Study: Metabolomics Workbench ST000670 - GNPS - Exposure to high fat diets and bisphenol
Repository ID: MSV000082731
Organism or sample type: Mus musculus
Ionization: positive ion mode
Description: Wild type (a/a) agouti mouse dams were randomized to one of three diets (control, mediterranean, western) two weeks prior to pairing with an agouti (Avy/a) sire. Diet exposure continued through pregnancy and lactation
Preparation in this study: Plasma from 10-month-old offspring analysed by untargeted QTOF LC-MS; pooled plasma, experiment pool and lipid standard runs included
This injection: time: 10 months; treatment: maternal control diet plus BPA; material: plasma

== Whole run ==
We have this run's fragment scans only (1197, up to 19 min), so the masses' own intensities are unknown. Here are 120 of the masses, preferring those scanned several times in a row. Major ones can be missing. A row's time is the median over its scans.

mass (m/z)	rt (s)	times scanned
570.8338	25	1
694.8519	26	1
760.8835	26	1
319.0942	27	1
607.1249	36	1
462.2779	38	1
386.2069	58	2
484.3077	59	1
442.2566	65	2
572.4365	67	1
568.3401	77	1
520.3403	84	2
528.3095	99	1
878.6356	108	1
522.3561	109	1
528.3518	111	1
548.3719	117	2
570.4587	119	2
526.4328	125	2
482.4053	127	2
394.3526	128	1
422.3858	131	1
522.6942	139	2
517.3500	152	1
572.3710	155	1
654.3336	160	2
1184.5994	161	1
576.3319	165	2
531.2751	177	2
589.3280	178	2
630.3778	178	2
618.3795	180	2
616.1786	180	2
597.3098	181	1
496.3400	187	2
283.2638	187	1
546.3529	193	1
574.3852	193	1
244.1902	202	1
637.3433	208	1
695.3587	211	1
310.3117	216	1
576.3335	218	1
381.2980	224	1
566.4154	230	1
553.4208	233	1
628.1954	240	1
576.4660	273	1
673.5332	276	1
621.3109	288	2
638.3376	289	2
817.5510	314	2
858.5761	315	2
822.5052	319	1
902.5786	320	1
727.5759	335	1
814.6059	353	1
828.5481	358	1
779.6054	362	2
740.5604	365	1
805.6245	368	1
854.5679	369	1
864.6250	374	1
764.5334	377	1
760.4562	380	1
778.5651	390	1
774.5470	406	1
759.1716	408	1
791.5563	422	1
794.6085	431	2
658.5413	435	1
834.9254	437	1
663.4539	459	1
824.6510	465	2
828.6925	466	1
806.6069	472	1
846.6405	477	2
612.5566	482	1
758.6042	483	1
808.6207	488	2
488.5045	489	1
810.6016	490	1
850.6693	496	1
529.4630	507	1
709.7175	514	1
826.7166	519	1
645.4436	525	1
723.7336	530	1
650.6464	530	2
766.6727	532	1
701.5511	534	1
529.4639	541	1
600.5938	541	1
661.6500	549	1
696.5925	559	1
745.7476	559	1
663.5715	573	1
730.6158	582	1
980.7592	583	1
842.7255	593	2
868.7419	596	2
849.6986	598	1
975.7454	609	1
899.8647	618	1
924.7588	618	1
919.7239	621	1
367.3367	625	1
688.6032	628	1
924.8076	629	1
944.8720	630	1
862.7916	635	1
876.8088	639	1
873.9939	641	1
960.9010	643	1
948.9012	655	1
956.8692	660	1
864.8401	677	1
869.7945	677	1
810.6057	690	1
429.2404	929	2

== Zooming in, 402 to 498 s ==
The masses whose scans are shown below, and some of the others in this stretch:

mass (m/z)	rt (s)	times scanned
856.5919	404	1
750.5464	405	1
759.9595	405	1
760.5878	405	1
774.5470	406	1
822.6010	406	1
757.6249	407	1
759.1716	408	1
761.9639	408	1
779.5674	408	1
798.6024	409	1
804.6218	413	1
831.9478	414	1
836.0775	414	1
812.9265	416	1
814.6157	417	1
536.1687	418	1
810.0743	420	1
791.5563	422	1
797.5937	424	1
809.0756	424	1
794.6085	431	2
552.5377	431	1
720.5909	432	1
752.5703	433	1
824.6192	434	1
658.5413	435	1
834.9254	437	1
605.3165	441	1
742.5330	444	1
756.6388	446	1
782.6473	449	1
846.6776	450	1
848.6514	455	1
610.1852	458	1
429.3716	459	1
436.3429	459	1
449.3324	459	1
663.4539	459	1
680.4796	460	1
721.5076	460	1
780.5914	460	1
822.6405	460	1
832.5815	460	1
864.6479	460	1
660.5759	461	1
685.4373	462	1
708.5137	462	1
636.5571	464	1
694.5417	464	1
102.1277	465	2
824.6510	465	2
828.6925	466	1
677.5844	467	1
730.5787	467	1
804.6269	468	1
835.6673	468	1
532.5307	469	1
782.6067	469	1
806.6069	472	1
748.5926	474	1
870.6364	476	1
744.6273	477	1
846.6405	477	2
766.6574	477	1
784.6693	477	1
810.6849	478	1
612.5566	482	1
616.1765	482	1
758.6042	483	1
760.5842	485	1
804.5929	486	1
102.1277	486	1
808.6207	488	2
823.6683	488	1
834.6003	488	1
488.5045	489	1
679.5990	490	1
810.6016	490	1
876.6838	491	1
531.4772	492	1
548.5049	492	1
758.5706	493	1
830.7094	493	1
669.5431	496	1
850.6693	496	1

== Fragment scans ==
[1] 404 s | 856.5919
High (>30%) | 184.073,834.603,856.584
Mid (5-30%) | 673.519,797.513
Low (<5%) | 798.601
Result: Ion formula probably C48H84NNaO8P+. This scan alone may not settle the call.

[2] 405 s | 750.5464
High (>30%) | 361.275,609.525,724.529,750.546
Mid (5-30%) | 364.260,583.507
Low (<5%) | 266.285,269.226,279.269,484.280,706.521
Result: Lipid PE O-38:6 (C43H76NO7P, [M+H]+); chains and positions are not fixed.
Peak formulas, by exact mass: m/z 361.275 C23H37O3+; m/z 364.260 C18H39NO4P+; m/z 583.507 C39H67O3+; m/z 609.525 C41H69O3+; m/z 724.529 C41H75NO7P+; m/z 750.546 C43H77NO7P+ precursor

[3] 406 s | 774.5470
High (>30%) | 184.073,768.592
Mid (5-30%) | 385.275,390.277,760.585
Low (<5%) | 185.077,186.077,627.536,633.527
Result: Ion formula C45H77NO7P+; adduct and structure open.

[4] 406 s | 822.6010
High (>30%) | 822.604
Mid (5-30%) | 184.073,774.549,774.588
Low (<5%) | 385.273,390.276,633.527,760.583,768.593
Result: Ion formula probably C47H85NO8P+. Likely class: Glycerophospholipids. This scan alone may not settle the call.
Peak formulas, by exact mass: m/z 184.073 C5H15NO4P+; m/z 768.593 C44H83NO7P+; m/z 774.549 C45H77NO7P+; m/z 822.604 C47H85NO8P+ precursor

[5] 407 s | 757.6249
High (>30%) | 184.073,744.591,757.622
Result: Ion formula C43H86N2O6P+; adduct and structure open.

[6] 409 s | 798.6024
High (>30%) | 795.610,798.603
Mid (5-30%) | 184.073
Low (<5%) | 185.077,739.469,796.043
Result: Ion formula probably C45H85NO8P+.

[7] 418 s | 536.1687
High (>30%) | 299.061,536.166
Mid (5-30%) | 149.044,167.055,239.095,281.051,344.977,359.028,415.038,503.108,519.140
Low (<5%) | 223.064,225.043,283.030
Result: Likely siloxane background ion.

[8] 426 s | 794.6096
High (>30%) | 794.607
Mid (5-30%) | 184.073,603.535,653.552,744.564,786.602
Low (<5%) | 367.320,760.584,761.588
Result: ether phosphatidylcholine; PC O-38:5; C46H84NO7P; [M+H]+. Sum composition; the individual chains are not resolved.
Peak formulas, by exact mass: m/z 184.073 C5H15NO4P+; m/z 603.535 C39H71O4+; m/z 744.564 C45H79NO5P+; m/z 794.607 C46H85NO7P+ precursor

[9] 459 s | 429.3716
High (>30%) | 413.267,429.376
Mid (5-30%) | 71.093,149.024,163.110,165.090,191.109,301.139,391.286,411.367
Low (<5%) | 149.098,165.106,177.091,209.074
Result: Ion formula probably C29H49O2+. This scan alone may not settle the call. Some main peaks are unassigned, so the spectrum may be mixed.

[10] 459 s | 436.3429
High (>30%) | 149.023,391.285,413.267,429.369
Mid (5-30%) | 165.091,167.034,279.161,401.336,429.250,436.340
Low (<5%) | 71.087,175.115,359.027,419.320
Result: Ion formula C26H46NO4+; adduct and structure open. This scan alone may not settle the call. Some main peaks are unassigned, so the spectrum may be mixed.

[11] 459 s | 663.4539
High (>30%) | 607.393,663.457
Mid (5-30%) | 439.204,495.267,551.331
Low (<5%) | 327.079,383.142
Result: Level 2: Tris(2,4-di-tert-butylphenyl)phosphate | C42H63O4P | [M+H]+ | CC(C)(C)c1cc(C(C)(C)C)ccc1OP(=O)(Oc1ccc(C(C)(C)C)cc1C(C)(C)C)Oc1ccc(C(C)(C)C)cc1C(C)(C)C Stereochemistry is not determined. (Organic acids and derivatives > Organic phosphoric acids and derivatives).
Peak formulas, by exact mass: m/z 383.142 C22H24O4P+; m/z 439.204 C26H32O4P+; m/z 495.267 C30H40O4P+; m/z 551.331 C34H48O4P+; m/z 607.393 C38H56O4P+; m/z 663.457 C42H64O4P+ precursor

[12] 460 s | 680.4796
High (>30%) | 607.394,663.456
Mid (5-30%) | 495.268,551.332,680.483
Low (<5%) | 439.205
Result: Elutes with scan 11, and the two masses fit one molecule, C42H63O4P, as [M+H]+ there and [M+NH4]+ here. Likely Tris(2,4-di-tert-butylphenyl)phosphate, CC(C)(C)c1ccc(OP(=O)(Oc2ccc(C(C)(C)C)cc2C(C)(C)C)Oc2ccc(C(C)(C)C)cc2C(C)(C)C)c(C(C)(C)C)c1 (C42H63O4P, [M+NH4]+). Likely class: Organic phosphoric acids and derivatives.
Peak formulas, by exact mass: m/z 439.205 C26H32O4P+; m/z 495.268 C30H40O4P+; m/z 551.332 C34H48O4P+; m/z 607.394 C38H56O4P+; m/z 663.456 C42H64O4P+; m/z 680.483 C42H67NO4P+ precursor
Candidates for C42H63O4P [M+NH4]+, with the chance of each: Tris(2,4-di-tert-butylphenyl)phosphate, CC(C)(C)c1ccc(OP(=O)(Oc2ccc(C(C)(C)C)cc2C(C)(C)C)Oc2ccc(C(C)(C)C)cc2C(C)(C)C)c(C(C)(C)C)c1, p=0.73; tris(3,5-ditert-butylphenyl) phosphate, CC(C)(C)c1cc(OP(=O)(Oc2cc(C(C)(C)C)cc(C(C)(C)C)c2)Oc2cc(C(C)(C)C)cc(C(C)(C)C)c2)cc(C(C)(C)C)c1, p=0.04; none of these, p=0.23

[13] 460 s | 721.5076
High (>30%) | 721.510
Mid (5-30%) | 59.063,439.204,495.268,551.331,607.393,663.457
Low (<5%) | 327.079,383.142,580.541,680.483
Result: Ion formula probably C44H70N2O4P+. This ion alone may not settle the call.
Peak formulas, by exact mass: m/z 439.204 C26H32O4P+; m/z 495.268 C30H40O4P+; m/z 551.331 C34H48O4P+; m/z 607.393 C38H56O4P+; m/z 663.457 C42H64O4P+; m/z 721.510 C44H70N2O4P+ precursor

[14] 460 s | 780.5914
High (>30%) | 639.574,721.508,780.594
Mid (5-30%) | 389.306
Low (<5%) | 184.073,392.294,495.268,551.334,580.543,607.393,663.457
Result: Ion formula probably C45H83NO7P+.

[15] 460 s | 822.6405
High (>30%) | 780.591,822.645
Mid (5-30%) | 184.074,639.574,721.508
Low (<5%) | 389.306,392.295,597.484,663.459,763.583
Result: C48H89NO7P+; most likely C48H88NO7P as [M+H]+. No structure assigned. Likely class: Glycerophospholipids.
Peak formulas, by exact mass: m/z 184.074 C5H15NO4P+; m/z 389.306 C25H41O3+; m/z 639.574 C43H75O3+; m/z 780.591 C45H83NO7P+; m/z 822.645 C48H89NO7P+ precursor

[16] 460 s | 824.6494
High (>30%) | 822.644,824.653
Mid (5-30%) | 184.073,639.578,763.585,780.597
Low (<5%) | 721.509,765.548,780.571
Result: Ion formula probably C48H89NO7P+. What was isolated is the M+2 isotope of that ion.

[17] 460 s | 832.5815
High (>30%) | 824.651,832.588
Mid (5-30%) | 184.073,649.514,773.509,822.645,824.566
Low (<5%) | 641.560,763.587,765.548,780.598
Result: Ion formula probably C46H84NNaO8P+. This scan alone may not settle the call. Some main peaks are unassigned, so the spectrum may be mixed.

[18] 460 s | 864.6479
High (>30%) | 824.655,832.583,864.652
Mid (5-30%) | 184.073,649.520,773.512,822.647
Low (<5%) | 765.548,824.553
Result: Ion formula probably C50H91NO8P+. This scan alone may not settle the call.

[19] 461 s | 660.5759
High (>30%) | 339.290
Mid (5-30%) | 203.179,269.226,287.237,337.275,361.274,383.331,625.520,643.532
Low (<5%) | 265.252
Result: Tentative formulas, best first: C45H74NO2+ 0.46.

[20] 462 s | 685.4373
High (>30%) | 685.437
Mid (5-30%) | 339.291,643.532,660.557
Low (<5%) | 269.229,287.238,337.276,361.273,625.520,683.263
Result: Elutes with scan 11, and together they fit one molecule, C42H63O4P, as [M+H]+ there and [M+Na]+ here. So this ion is probably C42H63NaO4P+.

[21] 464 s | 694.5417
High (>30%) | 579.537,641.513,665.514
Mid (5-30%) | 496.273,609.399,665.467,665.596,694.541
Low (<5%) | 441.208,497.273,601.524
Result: C37H77NO8P+; most likely C37H73O8P as [M+NH4]+. No structure assigned. Likely class: Glycerophospholipids.
Peak formulas, by exact mass: m/z 641.513 C34H74O8P+; m/z 665.514 C36H74O8P+; m/z 694.541 C37H77NO8P+ precursor

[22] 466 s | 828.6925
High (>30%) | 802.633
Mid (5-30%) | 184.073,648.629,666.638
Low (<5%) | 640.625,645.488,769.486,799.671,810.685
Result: Ion formula probably C48H94NO9+. This scan alone may not settle the call. Some main peaks are unassigned, so the spectrum may be mixed.

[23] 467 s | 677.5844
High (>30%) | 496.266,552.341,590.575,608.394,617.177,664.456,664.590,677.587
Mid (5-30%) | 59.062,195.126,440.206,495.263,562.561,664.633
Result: Ion formula probably C41H77N2O5+. This scan alone may not settle the call. Some main peaks are unassigned, so the spectrum may be mixed.

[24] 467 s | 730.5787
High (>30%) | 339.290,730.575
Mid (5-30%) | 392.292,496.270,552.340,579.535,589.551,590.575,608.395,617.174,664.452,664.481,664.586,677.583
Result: Ion formula probably C41H81NO7P+.

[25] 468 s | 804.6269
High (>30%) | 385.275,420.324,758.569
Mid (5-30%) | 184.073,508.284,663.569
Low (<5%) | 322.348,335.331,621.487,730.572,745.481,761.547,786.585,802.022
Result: Ion formula probably C46H88NNaO6P+. This ion alone may not settle the call.
Peak formulas, by exact mass: m/z 508.284 C25H44NNaO6P+

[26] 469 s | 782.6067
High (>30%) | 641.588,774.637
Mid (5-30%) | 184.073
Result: Ion formula probably C45H85NO7P+.
Peak formulas, by exact mass: m/z 184.073 C5H15NO4P+; m/z 641.588 C43H77O3+

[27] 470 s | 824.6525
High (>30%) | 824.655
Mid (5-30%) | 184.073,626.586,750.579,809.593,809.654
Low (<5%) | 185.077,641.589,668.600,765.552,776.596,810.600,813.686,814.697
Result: Level 3: PC O-40:4 | C48H90NO7P | [M+H]+.
Peak formulas, by exact mass: m/z 184.073 C5H15NO4P+; m/z 626.586 C42H76NO2+; m/z 668.600 C44H78NO3+; m/z 750.579 C44H81NO6P+; m/z 776.596 C46H83NO6P+; m/z 824.655 C48H91NO7P+ precursor

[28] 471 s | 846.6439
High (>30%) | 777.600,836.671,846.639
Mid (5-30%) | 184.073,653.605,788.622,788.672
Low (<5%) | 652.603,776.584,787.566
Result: Ion formula probably C48H90NNaO7P+. This scan alone may not settle the call.

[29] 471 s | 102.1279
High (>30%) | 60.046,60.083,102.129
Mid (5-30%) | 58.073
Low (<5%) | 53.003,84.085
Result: Ion formula probably C6H16N+.

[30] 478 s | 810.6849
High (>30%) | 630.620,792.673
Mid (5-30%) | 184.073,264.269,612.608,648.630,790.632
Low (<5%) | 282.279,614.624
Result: Ion formula C48H92NO8+; adduct and structure open. Likely class: Sphingolipids.
Peak formulas, by exact mass: m/z 264.269 C18H34N+; m/z 612.608 C42H78NO+; m/z 630.620 C42H80NO2+; m/z 648.630 C42H82NO3+; m/z 792.673 C48H90NO7+

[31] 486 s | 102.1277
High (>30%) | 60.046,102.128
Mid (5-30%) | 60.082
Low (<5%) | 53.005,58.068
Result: Ion formula probably C6H16N+.

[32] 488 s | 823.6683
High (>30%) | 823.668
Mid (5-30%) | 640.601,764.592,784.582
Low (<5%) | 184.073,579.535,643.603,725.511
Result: C46H93N2NaO6P+; most likely C46H93N2O6P as [M+Na]+. No structure assigned. Likely class: Sphingolipids.
Peak formulas, by exact mass: m/z 764.592 C43H84NNaO6P+; m/z 823.668 C46H93N2NaO6P+ precursor

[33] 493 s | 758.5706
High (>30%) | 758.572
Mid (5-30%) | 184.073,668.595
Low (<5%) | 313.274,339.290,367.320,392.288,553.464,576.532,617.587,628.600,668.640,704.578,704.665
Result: [M+H]+ of PC 34:2, C42H80NO8P (rule-based lipid annotation). Sum composition; the individual chains are not resolved.
Peak formulas, by exact mass: m/z 184.073 C5H15NO4P+; m/z 367.320 C23H43O3+; m/z 617.587 C41H77O3+; m/z 758.572 C42H81NO8P+ precursor

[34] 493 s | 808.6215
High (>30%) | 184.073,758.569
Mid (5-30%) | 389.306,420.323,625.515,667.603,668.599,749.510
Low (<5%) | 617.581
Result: Ion formula C47H87NO7P+; adduct and structure open. This scan alone may not settle the call.

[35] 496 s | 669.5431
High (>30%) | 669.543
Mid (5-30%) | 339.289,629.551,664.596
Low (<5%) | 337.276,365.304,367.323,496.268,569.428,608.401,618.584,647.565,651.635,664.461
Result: Ion formula probably C41H74NaO5+.
Peak formulas, by exact mass: m/z 337.276 C21H37O3+; m/z 367.323 C23H43O3+; m/z 669.543 C41H74NaO5+ precursor

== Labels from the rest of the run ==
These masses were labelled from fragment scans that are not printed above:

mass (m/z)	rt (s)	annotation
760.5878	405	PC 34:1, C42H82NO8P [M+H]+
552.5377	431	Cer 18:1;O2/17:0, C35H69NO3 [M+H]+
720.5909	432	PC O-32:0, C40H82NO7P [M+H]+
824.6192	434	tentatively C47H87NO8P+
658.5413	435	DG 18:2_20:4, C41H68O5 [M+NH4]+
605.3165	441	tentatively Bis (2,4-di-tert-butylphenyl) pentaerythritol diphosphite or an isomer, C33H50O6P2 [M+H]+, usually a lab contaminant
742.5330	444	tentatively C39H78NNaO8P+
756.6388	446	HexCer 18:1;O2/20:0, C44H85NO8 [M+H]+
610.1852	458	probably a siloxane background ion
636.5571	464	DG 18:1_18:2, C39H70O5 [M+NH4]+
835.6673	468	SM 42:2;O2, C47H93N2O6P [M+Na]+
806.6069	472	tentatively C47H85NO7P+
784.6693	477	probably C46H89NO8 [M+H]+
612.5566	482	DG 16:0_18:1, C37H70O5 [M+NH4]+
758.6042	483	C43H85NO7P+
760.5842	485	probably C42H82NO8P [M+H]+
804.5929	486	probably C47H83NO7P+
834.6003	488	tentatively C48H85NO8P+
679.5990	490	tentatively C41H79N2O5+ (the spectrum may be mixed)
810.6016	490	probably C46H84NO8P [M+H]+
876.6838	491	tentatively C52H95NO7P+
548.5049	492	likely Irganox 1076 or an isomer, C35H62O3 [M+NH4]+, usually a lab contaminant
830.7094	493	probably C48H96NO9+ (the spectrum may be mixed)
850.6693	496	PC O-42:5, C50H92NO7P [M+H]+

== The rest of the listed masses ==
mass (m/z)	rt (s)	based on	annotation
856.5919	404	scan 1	tentatively C48H84NNaO8P+
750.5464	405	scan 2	PE O-38:6, C43H76NO7P [M+H]+
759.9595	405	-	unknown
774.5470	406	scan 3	probably C45H77NO7P+
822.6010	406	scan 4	tentatively C47H85NO8P+
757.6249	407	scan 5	probably C43H86N2O6P+
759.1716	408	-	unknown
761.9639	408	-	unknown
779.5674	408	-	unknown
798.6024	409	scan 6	tentatively C45H85NO8P+
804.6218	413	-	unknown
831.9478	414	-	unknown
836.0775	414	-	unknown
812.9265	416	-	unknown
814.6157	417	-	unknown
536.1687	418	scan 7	probably a siloxane background ion
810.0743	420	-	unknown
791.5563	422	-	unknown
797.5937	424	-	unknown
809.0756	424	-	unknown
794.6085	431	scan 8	PC O-38:5, C46H84NO7P [M+H]+
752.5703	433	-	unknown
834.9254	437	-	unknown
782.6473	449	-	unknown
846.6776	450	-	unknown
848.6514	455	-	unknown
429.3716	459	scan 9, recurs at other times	tentatively C29H49O2+ (the spectrum may be mixed) (perhaps background, or a peak's tail)
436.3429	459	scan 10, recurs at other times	probably C26H46NO4+ (the spectrum may be mixed) (perhaps background, or a peak's tail)
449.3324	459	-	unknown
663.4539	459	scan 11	putatively Tris(2,4-di-tert-butylphenyl)phosphate, C42H63O4P [M+H]+, usually a lab contaminant
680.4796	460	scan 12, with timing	probably [M+NH4]+ of the molecule that gives 663.4539 (putatively Tris(2,4-di-tert-butylphenyl)phosphate), usually a lab contaminant
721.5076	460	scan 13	tentatively C44H70N2O4P+
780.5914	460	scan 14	tentatively C45H83NO7P+
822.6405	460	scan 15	probably C48H88NO7P [M+H]+
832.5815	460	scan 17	tentatively C46H84NNaO8P+ (the spectrum may be mixed)
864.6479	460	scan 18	tentatively C50H91NO8P+
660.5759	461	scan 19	unknown
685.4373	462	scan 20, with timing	probably [M+Na]+ of the molecule that gives 663.4539 (putatively Tris(2,4-di-tert-butylphenyl)phosphate), usually a lab contaminant
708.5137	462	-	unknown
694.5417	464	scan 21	probably C37H73O8P [M+NH4]+
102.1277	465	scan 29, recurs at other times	tentatively C6H16N+ (perhaps background, or a peak's tail)
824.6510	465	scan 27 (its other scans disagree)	PC O-40:4, C48H90NO7P [M+H]+
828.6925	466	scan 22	tentatively C48H94NO9+ (the spectrum may be mixed)
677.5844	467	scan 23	tentatively C41H77N2O5+ (the spectrum may be mixed)
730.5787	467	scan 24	tentatively C41H81NO7P+
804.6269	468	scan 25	tentatively C46H88NNaO6P+
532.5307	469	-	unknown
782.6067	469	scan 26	tentatively C45H85NO7P+
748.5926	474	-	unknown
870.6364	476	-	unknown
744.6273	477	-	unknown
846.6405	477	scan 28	tentatively C48H90NNaO7P+
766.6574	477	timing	probably [M+H-H2O]+ of the molecule that gives 784.6693 (C46H89NO8)
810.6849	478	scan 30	C48H92NO8+
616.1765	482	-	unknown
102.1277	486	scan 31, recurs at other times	tentatively C6H16N+ (perhaps background, or a peak's tail)
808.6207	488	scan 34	probably C47H87NO7P+
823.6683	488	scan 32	probably C46H93N2O6P [M+Na]+
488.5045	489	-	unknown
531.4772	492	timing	probably [M+H]+ of the molecule that gives 548.5049 (likely Irganox 1076 or an isomer), usually a lab contaminant
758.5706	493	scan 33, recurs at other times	PC 34:2, C42H80NO8P [M+H]+ (perhaps background, or a peak's tail)
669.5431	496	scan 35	tentatively C41H74NaO5+

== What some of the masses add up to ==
- At 459 s, 3 masses probably come from one molecule, putatively Tris(2,4-di-tert-butylphenyl)phosphate (C42H63O4P), usually a lab contaminant: 663.4539 [M+H]+, 685.4373 [M+Na]+ and 680.4796 [M+NH4]+.
- At 477 s, 2 masses probably come from one molecule, C46H89NO8: 784.6693 [M+H]+ and 766.6574 [M+H-H2O]+.
- At 492 s, 2 masses probably come from one molecule, likely Irganox 1076 or an isomer (C35H62O3), usually a lab contaminant: 548.5049 [M+NH4]+ and 531.4772 [M+H]+.